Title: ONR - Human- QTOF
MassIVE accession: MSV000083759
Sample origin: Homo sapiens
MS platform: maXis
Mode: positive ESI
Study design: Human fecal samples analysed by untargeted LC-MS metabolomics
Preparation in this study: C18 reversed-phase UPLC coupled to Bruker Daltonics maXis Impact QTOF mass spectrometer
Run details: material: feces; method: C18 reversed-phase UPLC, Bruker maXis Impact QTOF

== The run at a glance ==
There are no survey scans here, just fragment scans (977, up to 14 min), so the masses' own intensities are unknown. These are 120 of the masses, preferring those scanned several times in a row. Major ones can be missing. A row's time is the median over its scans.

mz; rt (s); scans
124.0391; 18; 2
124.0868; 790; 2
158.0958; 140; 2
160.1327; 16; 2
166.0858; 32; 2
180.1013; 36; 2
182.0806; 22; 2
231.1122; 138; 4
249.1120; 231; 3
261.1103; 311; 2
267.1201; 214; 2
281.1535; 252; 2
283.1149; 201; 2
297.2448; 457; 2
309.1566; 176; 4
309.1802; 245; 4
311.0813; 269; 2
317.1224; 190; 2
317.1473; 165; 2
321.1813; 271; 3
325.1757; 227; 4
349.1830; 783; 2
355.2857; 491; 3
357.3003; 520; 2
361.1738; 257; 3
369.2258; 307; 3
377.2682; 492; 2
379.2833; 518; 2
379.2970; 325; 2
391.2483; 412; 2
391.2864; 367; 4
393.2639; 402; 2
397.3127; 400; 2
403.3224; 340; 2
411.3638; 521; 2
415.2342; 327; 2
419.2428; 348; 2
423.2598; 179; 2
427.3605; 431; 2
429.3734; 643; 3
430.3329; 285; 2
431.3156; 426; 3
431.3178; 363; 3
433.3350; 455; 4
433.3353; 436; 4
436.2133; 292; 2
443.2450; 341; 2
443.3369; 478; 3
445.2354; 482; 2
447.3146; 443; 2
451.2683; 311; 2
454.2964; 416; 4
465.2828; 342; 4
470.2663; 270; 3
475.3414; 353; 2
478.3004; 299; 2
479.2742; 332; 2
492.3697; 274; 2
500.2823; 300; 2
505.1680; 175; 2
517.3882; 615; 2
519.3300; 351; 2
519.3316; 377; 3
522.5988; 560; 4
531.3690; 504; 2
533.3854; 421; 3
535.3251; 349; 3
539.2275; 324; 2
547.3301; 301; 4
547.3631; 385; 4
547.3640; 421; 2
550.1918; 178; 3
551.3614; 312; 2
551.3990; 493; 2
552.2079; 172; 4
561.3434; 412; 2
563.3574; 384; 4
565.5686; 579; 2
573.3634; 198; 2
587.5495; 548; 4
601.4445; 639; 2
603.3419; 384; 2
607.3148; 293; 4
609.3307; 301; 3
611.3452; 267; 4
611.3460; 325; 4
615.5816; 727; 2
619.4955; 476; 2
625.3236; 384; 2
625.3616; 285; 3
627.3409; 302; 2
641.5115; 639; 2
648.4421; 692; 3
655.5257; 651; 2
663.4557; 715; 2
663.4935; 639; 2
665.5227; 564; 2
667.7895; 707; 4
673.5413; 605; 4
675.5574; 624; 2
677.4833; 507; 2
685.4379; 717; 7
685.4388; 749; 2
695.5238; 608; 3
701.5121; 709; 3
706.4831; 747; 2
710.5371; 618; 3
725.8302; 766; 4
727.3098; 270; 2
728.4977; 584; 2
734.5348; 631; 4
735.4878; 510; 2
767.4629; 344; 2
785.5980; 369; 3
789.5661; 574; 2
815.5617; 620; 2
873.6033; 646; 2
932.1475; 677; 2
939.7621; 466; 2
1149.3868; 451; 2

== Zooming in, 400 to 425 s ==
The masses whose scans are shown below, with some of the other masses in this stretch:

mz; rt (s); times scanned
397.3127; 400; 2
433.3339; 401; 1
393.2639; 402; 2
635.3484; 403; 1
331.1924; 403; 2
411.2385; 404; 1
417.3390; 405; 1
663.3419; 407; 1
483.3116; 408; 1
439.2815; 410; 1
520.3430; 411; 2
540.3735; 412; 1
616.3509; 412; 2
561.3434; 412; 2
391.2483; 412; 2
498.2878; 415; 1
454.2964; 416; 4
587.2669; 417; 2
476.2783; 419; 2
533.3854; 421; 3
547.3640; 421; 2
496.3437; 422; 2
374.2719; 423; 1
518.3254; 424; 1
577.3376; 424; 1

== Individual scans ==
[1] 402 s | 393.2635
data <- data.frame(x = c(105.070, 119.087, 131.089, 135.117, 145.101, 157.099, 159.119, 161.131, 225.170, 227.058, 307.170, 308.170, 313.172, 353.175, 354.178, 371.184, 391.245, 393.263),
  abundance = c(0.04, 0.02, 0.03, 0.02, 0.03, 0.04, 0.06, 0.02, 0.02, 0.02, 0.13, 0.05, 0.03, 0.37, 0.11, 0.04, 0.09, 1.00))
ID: Tentative composition C23H37O5+. This scan alone may not settle the call.

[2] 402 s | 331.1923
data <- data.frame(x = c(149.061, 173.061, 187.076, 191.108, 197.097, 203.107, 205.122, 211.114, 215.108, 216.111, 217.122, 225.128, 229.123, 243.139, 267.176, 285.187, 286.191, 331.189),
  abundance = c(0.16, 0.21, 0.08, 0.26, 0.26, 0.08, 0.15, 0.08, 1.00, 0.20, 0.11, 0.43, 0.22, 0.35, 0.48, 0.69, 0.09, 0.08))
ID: carnosol, C20H26O4, [M+H]+, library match (level 2). SMILES CC(C)c1cc2c(c(O)c1O)C13CCCC(C)(C)C1CC2OC3=O Regioisomers cannot be ruled out by MS2.
Peak assignments:
149.061 C9H9O2+ (C11H18O2 lost)
173.061 C11H9O2+ (C9H18O2 lost)
187.076 C12H11O2+ (C8H16O2 lost)
191.108 C12H15O2+ (C8H12O2 lost)
197.097 C14H13O+ (C6H14O3 lost)
203.107 C13H15O2+ (C7H12O2 lost)
205.122 C13H17O2+ (C7H10O2 lost)
211.114 C15H15O+ (C5H12O3 lost)
215.108 C14H15O2+ (C6H12O2 lost)
217.122 C14H17O2+ (C6H10O2 lost)
225.128 C16H17O+ (C4H10O3 lost)
229.123 C15H17O2+ (C5H10O2 lost)
243.139 C16H19O2+ (C4H8O2 lost)
267.176 C19H23O+ (CH2O2 + H2O lost)
285.187 C19H25O2+ (CH2O2 lost)
331.189 precursor

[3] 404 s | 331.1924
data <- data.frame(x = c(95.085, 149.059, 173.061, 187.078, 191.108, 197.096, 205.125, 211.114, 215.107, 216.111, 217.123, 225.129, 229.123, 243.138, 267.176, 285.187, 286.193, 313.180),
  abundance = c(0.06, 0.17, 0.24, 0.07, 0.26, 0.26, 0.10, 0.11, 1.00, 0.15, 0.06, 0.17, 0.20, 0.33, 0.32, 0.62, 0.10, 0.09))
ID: C20H26O4, [M+H]+: carnosol or an isomer (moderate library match). CC(C)c1cc2c(c(O)c1O)C13CCCC(C)(C)C1CC2OC3=O.
Peak assignments:
149.059 C9H9O2+ (C11H18O2 lost)
173.061 C11H9O2+ (C9H18O2 lost)
187.078 C12H11O2+ (C8H16O2 lost)
191.108 C12H15O2+ (C8H12O2 lost)
197.096 C14H13O+ (C6H14O3 lost)
205.125 C13H17O2+ (C7H10O2 lost)
211.114 C15H15O+ (C5H12O3 lost)
215.107 C14H15O2+ (C6H12O2 lost)
217.123 C14H17O2+ (C6H10O2 lost)
225.129 C16H17O+ (C4H10O3 lost)
229.123 C15H17O2+ (C5H10O2 lost)
243.138 C16H19O2+ (C4H8O2 lost)
267.176 C19H23O+ (CH2O2 + H2O lost)
285.187 C19H25O2+ (CH2O2 lost)
313.180 C20H25O3+ (H2O lost)

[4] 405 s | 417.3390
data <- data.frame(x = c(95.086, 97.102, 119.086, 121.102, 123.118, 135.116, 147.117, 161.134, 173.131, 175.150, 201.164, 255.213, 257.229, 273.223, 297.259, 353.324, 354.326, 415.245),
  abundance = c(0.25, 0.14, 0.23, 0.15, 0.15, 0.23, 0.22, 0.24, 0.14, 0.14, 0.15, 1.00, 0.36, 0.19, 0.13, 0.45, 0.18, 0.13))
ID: Composition C27H45O3+; not identified further. Confidence 1.00.
Peak assignments:
95.086 C7H11+
97.102 C7H13+
119.086 C9H11+
121.102 C9H13+
123.118 C9H15+
135.116 C10H15+
147.117 C11H15+
161.134 C12H17+
173.131 C13H17+
175.150 C13H19+
201.164 C15H21+
255.213 C19H27+ (C8H18O3 lost)
257.229 C19H29+ (C8H16O3 lost)
273.223 C19H29O+ (C8H16O2 lost)
297.259 C22H33+ (C5H12O3 lost)
353.324 C26H41+ (CH2O2 + H2O lost)

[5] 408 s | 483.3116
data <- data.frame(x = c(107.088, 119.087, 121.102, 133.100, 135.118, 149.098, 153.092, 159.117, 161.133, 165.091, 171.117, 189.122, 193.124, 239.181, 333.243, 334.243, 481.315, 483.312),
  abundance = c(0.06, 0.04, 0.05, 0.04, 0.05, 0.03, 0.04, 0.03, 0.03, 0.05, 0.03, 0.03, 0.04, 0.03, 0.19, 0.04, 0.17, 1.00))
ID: By mass alone: 107.088 C8H11+.

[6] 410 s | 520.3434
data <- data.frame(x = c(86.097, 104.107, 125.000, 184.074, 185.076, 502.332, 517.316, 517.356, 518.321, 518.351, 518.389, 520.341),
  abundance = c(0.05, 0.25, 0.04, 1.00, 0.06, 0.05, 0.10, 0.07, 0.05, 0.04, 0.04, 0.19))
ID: Level 3: LPC 18:2 | C26H50NO7P | [M+H]+.
Peak assignments:
86.097 C5H12N+
104.107 C5H14NO+
125.000 C2H6O4P+
502.332 C26H49NO6P+ (H2O lost)
520.341 precursor

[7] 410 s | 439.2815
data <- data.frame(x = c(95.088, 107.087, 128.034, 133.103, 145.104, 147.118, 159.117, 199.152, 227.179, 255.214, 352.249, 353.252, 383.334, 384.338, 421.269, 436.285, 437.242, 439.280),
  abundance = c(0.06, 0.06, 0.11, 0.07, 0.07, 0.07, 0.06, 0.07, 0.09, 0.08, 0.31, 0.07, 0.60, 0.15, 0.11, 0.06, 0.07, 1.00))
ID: Mass differences fit H2O to 421.269. By mass alone: 107.087 C8H11+.

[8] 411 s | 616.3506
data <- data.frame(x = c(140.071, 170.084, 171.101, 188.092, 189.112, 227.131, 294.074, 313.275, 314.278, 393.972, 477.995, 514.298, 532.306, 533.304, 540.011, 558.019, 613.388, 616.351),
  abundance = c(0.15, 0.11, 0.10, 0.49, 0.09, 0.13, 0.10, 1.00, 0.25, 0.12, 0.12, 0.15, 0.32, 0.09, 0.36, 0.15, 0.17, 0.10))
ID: C27H55NO12P+; most likely C27H54NO12P as [M+H]+. No structure assigned. Confidence 0.87.
Chance of each structure for C27H54NO12P [M+H]+:
CCCCCCCCCCCCCCCC(=O)OCC(O)COP(=O)(O)OCCNCC1(O)OCC(O)C(O)C1O: 0.41
CCCCCCCCCCCCCCCC(=O)OC(CO)COP(=O)(O)OCCNCC1(O)OCC(O)C(O)C1O: 0.13
none of these: 0.46
Peak assignments:
140.071 C7H10NO2+
171.101 C9H15O3+
188.092 C8H14NO4+
189.112 C9H17O4+
313.275 C19H37O3+
532.306 C26H47NO8P+
533.304 C23H50O11P+ (C4H5NO lost)
616.351 precursor

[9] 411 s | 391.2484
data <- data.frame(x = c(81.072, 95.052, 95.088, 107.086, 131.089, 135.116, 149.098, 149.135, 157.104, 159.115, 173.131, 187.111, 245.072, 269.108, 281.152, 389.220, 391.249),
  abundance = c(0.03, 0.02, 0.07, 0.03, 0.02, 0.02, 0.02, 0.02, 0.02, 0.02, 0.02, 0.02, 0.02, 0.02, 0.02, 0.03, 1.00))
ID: Tentative composition C23H35O5+.

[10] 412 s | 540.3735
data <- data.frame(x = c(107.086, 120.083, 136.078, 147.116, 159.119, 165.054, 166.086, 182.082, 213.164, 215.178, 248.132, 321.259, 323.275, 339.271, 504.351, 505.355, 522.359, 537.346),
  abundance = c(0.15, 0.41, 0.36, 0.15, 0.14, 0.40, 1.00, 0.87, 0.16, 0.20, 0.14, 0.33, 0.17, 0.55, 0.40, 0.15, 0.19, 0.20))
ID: C33H50NO5+; most likely C33H49NO5 as [M+H]+. No structure assigned. Confidence 0.90. Class: Steroids and steroid derivatives.
Chance of each structure for C33H49NO5 [M+H]+:
tyrosinolithocholic acid, CC(CCC(=O)NC(Cc1ccc(O)cc1)C(=O)O)C1CCC2C3CCC4CC(O)CCC4(C)C3CCC12C: 0.17
Phe-DCA, CC(CCC(=O)NC(Cc1ccccc1)C(=O)O)C1CCC2C3CCC4CC(O)CCC4(C)C3CC(O)C12C: 0.04
CC(CCC(=O)NC(Cc1ccc(O)cc1)C(=O)O)C1CCC2C3C(O)CC4CCCCC4(C)C3CCC12C (in silico): 0.03
none of these: 0.76
Peak assignments:
107.086 C8H11+
120.083 C8H10N+
136.078 C8H10NO+
147.116 C11H15+
159.119 C12H15+
165.054 C9H9O3+
166.086 C9H12NO2+
182.082 C9H12NO3+
213.164 C16H21+
215.178 C16H23+
321.259 C24H33+
323.275 C24H35+
339.271 C24H35O+
504.351 C33H46NO3+ (2 H2O lost)
522.359 C33H48NO4+ (H2O lost)

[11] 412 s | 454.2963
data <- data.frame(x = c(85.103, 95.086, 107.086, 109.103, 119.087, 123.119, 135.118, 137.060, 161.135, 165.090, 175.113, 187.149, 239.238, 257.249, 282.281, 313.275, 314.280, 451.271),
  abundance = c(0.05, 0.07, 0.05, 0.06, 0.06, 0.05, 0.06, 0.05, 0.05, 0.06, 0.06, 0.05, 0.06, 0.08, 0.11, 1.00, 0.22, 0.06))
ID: LPE 16:0, C21H44NO7P, [M+H]+; lysophosphatidylethanolamine by its class-specific fragments. The spectrum gives chain length, not branching or attachment site.
Peak assignments:
85.103 C6H13+
95.086 C7H11+
107.086 C8H11+
109.103 C8H13+
119.087 C9H11+
123.119 C9H15+
135.118 C10H15+
137.060 C8H9O2+
165.090 C10H13O2+
175.113 C12H15O+
187.149 C14H19+
239.238 C16H31O+
257.249 C16H33O2+ (C5H12NO5P lost)
282.281 C18H36NO+ (C3H9O6P lost)
313.275 C19H37O3+ (C2H8NO4P lost)

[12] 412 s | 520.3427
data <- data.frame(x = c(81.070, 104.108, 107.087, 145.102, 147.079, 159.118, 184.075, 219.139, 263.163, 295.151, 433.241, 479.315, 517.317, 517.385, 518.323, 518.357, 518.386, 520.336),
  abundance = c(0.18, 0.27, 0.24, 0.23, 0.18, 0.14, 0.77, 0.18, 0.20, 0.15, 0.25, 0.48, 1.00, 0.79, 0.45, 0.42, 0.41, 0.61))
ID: LPC 18:2, C26H50NO7P, [M+H]+; lysophosphatidylcholine by its class-specific fragments. Double-bond position and branching are not determined.
Peak assignments:
81.070 C6H9+
104.108 C5H14NO+
107.087 C8H11+
145.102 C11H13+
159.118 C12H15+
219.139 C14H19O2+
263.163 C16H23O3+
433.241 C21H38O7P+ (C5H13N lost)
479.315 C24H48O7P+ (C2H3N lost)
520.336 precursor

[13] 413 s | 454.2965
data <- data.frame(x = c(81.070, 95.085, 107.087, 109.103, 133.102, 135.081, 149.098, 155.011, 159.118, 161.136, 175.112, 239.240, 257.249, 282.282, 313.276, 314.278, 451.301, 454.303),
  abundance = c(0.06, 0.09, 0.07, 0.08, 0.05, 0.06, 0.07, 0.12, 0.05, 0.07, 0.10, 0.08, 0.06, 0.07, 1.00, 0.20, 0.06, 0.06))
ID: Lipid: LPE 16:0 (C21H44NO7P, [M+H]+). Branching and the place of the chain on the backbone are not determined.
Peak assignments:
81.070 C6H9+
95.085 C7H11+
107.087 C8H11+
109.103 C8H13+
133.102 C10H13+
135.081 C9H11O+
149.098 C10H13O+
159.118 C12H15+
175.112 C12H15O+
239.240 C16H31O+
257.249 C16H33O2+ (C5H12NO5P lost)
282.282 C18H36NO+ (C3H9O6P lost)
313.276 C19H37O3+ (C2H8NO4P lost)

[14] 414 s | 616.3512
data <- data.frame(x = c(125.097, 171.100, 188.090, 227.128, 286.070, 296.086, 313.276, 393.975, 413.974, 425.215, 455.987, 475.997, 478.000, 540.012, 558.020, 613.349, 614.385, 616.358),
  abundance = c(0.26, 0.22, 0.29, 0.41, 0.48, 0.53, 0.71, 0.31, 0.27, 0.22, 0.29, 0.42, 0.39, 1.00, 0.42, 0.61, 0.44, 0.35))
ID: Composition C27H55NO12P+; not identified further. This scan alone may not settle the call.

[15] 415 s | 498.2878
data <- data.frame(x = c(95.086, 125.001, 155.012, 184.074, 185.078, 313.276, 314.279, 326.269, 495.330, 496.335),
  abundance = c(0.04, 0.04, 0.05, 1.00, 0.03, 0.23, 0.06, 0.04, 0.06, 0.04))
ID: Tentatively the lipid LPS 16:0 (C22H44NO9P, [M+H]+). Confidence 0.66.
Peak assignments:
125.001 C2H6O4P+
184.074 C5H15NO4P+
313.276 C19H37O3+ (C3H8NO6P lost)
326.269 C19H36NO3+ (C3H9O6P lost)

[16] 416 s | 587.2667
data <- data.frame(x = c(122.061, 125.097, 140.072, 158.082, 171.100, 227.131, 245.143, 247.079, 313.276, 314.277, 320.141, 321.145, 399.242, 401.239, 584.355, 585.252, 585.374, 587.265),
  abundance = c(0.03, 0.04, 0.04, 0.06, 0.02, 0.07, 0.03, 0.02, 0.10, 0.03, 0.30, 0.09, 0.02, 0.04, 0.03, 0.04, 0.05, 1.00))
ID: Not annotated.

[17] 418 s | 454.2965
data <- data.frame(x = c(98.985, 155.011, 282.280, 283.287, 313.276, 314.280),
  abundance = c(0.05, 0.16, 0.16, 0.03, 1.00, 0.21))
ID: lysophosphatidylethanolamine; LPE 16:0; C21H44NO7P; [M+H]+.
Peak assignments:
98.985 H4O4P+
155.011 C3H8O5P+
282.280 C18H36NO+ (C3H9O6P lost)
313.276 C19H37O3+ (C2H8NO4P lost)

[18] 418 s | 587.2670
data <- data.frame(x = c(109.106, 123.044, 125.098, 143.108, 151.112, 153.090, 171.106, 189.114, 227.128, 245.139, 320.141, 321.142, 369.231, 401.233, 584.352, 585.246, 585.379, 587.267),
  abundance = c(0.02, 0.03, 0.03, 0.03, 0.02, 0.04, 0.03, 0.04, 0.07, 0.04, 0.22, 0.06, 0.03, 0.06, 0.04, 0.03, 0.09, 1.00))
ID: By mass alone: 125.098 C8H13O+.

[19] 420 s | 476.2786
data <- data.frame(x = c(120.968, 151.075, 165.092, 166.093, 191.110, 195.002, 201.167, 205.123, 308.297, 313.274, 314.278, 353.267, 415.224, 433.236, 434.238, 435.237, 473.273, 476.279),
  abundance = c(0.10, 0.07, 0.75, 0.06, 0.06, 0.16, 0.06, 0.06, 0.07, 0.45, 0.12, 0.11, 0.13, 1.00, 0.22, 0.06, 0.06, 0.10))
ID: Appears at about the same time as scan 11, and the two masses fit one molecule, C21H44NO7P, as [M+H]+ there and [M+Na]+ here. Probably LPE 16:0, C21H44NO7P, as [M+Na]+. Confidence 0.88.
Peak assignments:
120.968 C2H2O4P+
165.092 C10H13O2+
205.123 C13H17O2+
308.297 C20H38NO+
313.274 C19H37O3+ (C2H7NNaO4P lost)
353.267 C19H38NaO4+ (C2H6NO3P lost)
415.224 C19H37NaO6P+ (C2H7NO lost)
433.236 C19H39NaO7P+ (C2H5N lost)
476.279 precursor

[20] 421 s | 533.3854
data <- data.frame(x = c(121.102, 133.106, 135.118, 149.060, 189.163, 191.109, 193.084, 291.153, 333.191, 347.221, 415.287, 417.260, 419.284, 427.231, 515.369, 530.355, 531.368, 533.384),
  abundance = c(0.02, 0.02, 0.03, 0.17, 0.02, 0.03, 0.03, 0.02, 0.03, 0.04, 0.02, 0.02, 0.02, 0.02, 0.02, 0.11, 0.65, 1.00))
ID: Tentative composition C32H53O6+.

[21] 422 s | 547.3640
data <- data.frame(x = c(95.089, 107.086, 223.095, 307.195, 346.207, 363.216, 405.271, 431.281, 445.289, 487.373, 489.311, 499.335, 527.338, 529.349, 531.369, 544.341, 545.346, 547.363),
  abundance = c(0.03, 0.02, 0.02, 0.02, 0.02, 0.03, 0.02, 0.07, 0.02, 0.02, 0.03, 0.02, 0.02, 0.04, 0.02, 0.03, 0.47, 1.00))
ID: Tentative composition C30H52NaO7+.

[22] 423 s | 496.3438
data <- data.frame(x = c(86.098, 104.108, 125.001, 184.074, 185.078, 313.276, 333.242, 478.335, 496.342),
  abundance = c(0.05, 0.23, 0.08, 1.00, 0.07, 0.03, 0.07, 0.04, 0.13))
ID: [M+H]+ of LPC 16:0, C24H50NO7P (rule-based lipid annotation).
Peak assignments:
86.098 C5H12N+
104.108 C5H14NO+
125.001 C2H6O4P+
333.242 C21H33O3+
496.342 precursor

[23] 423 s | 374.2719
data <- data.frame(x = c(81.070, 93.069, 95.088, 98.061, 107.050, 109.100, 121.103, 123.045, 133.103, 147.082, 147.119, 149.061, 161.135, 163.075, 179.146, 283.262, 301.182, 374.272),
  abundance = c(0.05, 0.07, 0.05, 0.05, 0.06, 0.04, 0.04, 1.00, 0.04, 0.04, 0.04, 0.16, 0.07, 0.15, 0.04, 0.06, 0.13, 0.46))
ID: Composition C23H36NO3+; not identified further. Confidence 1.00.
Peak assignments:
81.070 C6H9+
93.069 C7H9+
95.088 C7H11+
98.061 C5H8NO+
107.050 C7H7O+
121.103 C9H13+
123.045 C7H7O2+
133.103 C10H13+
147.082 C10H11O+
149.061 C9H9O2+
161.135 C12H17+
163.075 C10H11O2+
301.182 C19H25O3+ (C4H11N lost)
374.272 precursor

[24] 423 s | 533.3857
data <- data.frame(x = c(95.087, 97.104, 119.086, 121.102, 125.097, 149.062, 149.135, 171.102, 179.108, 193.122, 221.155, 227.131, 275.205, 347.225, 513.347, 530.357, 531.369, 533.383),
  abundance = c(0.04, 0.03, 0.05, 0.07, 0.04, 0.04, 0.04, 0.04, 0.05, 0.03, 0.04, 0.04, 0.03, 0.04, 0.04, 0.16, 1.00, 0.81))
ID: Tentative composition C32H53O6+.

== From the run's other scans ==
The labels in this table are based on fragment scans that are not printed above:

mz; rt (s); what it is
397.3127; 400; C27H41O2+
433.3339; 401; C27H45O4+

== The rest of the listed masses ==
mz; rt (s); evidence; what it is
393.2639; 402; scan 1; tentatively C23H37O5+
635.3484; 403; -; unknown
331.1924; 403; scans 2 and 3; putatively carnosol, C20H26O4 [M+H]+
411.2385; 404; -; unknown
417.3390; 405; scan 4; C27H45O3+
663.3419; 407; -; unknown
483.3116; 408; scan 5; unknown
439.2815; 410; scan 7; unknown
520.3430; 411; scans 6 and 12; LPC 18:2, C26H50NO7P [M+H]+
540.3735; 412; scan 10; probably C33H49NO5 [M+H]+
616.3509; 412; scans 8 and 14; probably C27H54NO12P [M+H]+
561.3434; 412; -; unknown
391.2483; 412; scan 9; tentatively C23H35O5+
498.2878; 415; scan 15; tentatively LPS 16:0, C22H44NO9P [M+H]+
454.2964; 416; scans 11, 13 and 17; LPE 16:0, C21H44NO7P [M+H]+
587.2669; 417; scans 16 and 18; unknown
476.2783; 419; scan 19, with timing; probably [M+Na]+ of the molecule that gives 454.2964 (LPE 16:0)
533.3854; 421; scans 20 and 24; tentatively C32H53O6+
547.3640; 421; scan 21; tentatively C30H52NaO7+
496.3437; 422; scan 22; LPC 16:0, C24H50NO7P [M+H]+
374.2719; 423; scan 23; C23H36NO3+
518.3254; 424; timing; probably [M+Na]+ of the molecule that gives 496.3437 (LPC 16:0)
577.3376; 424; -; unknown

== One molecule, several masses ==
- At 416 s, 2 masses probably come from one molecule, LPE 16:0 (C21H44NO7P): 454.2964 [M+H]+ and 476.2783 [M+Na]+.
- At 422 s, 2 masses probably come from one molecule, LPC 16:0 (C24H50NO7P): 496.3437 [M+H]+ and 518.3254 [M+Na]+.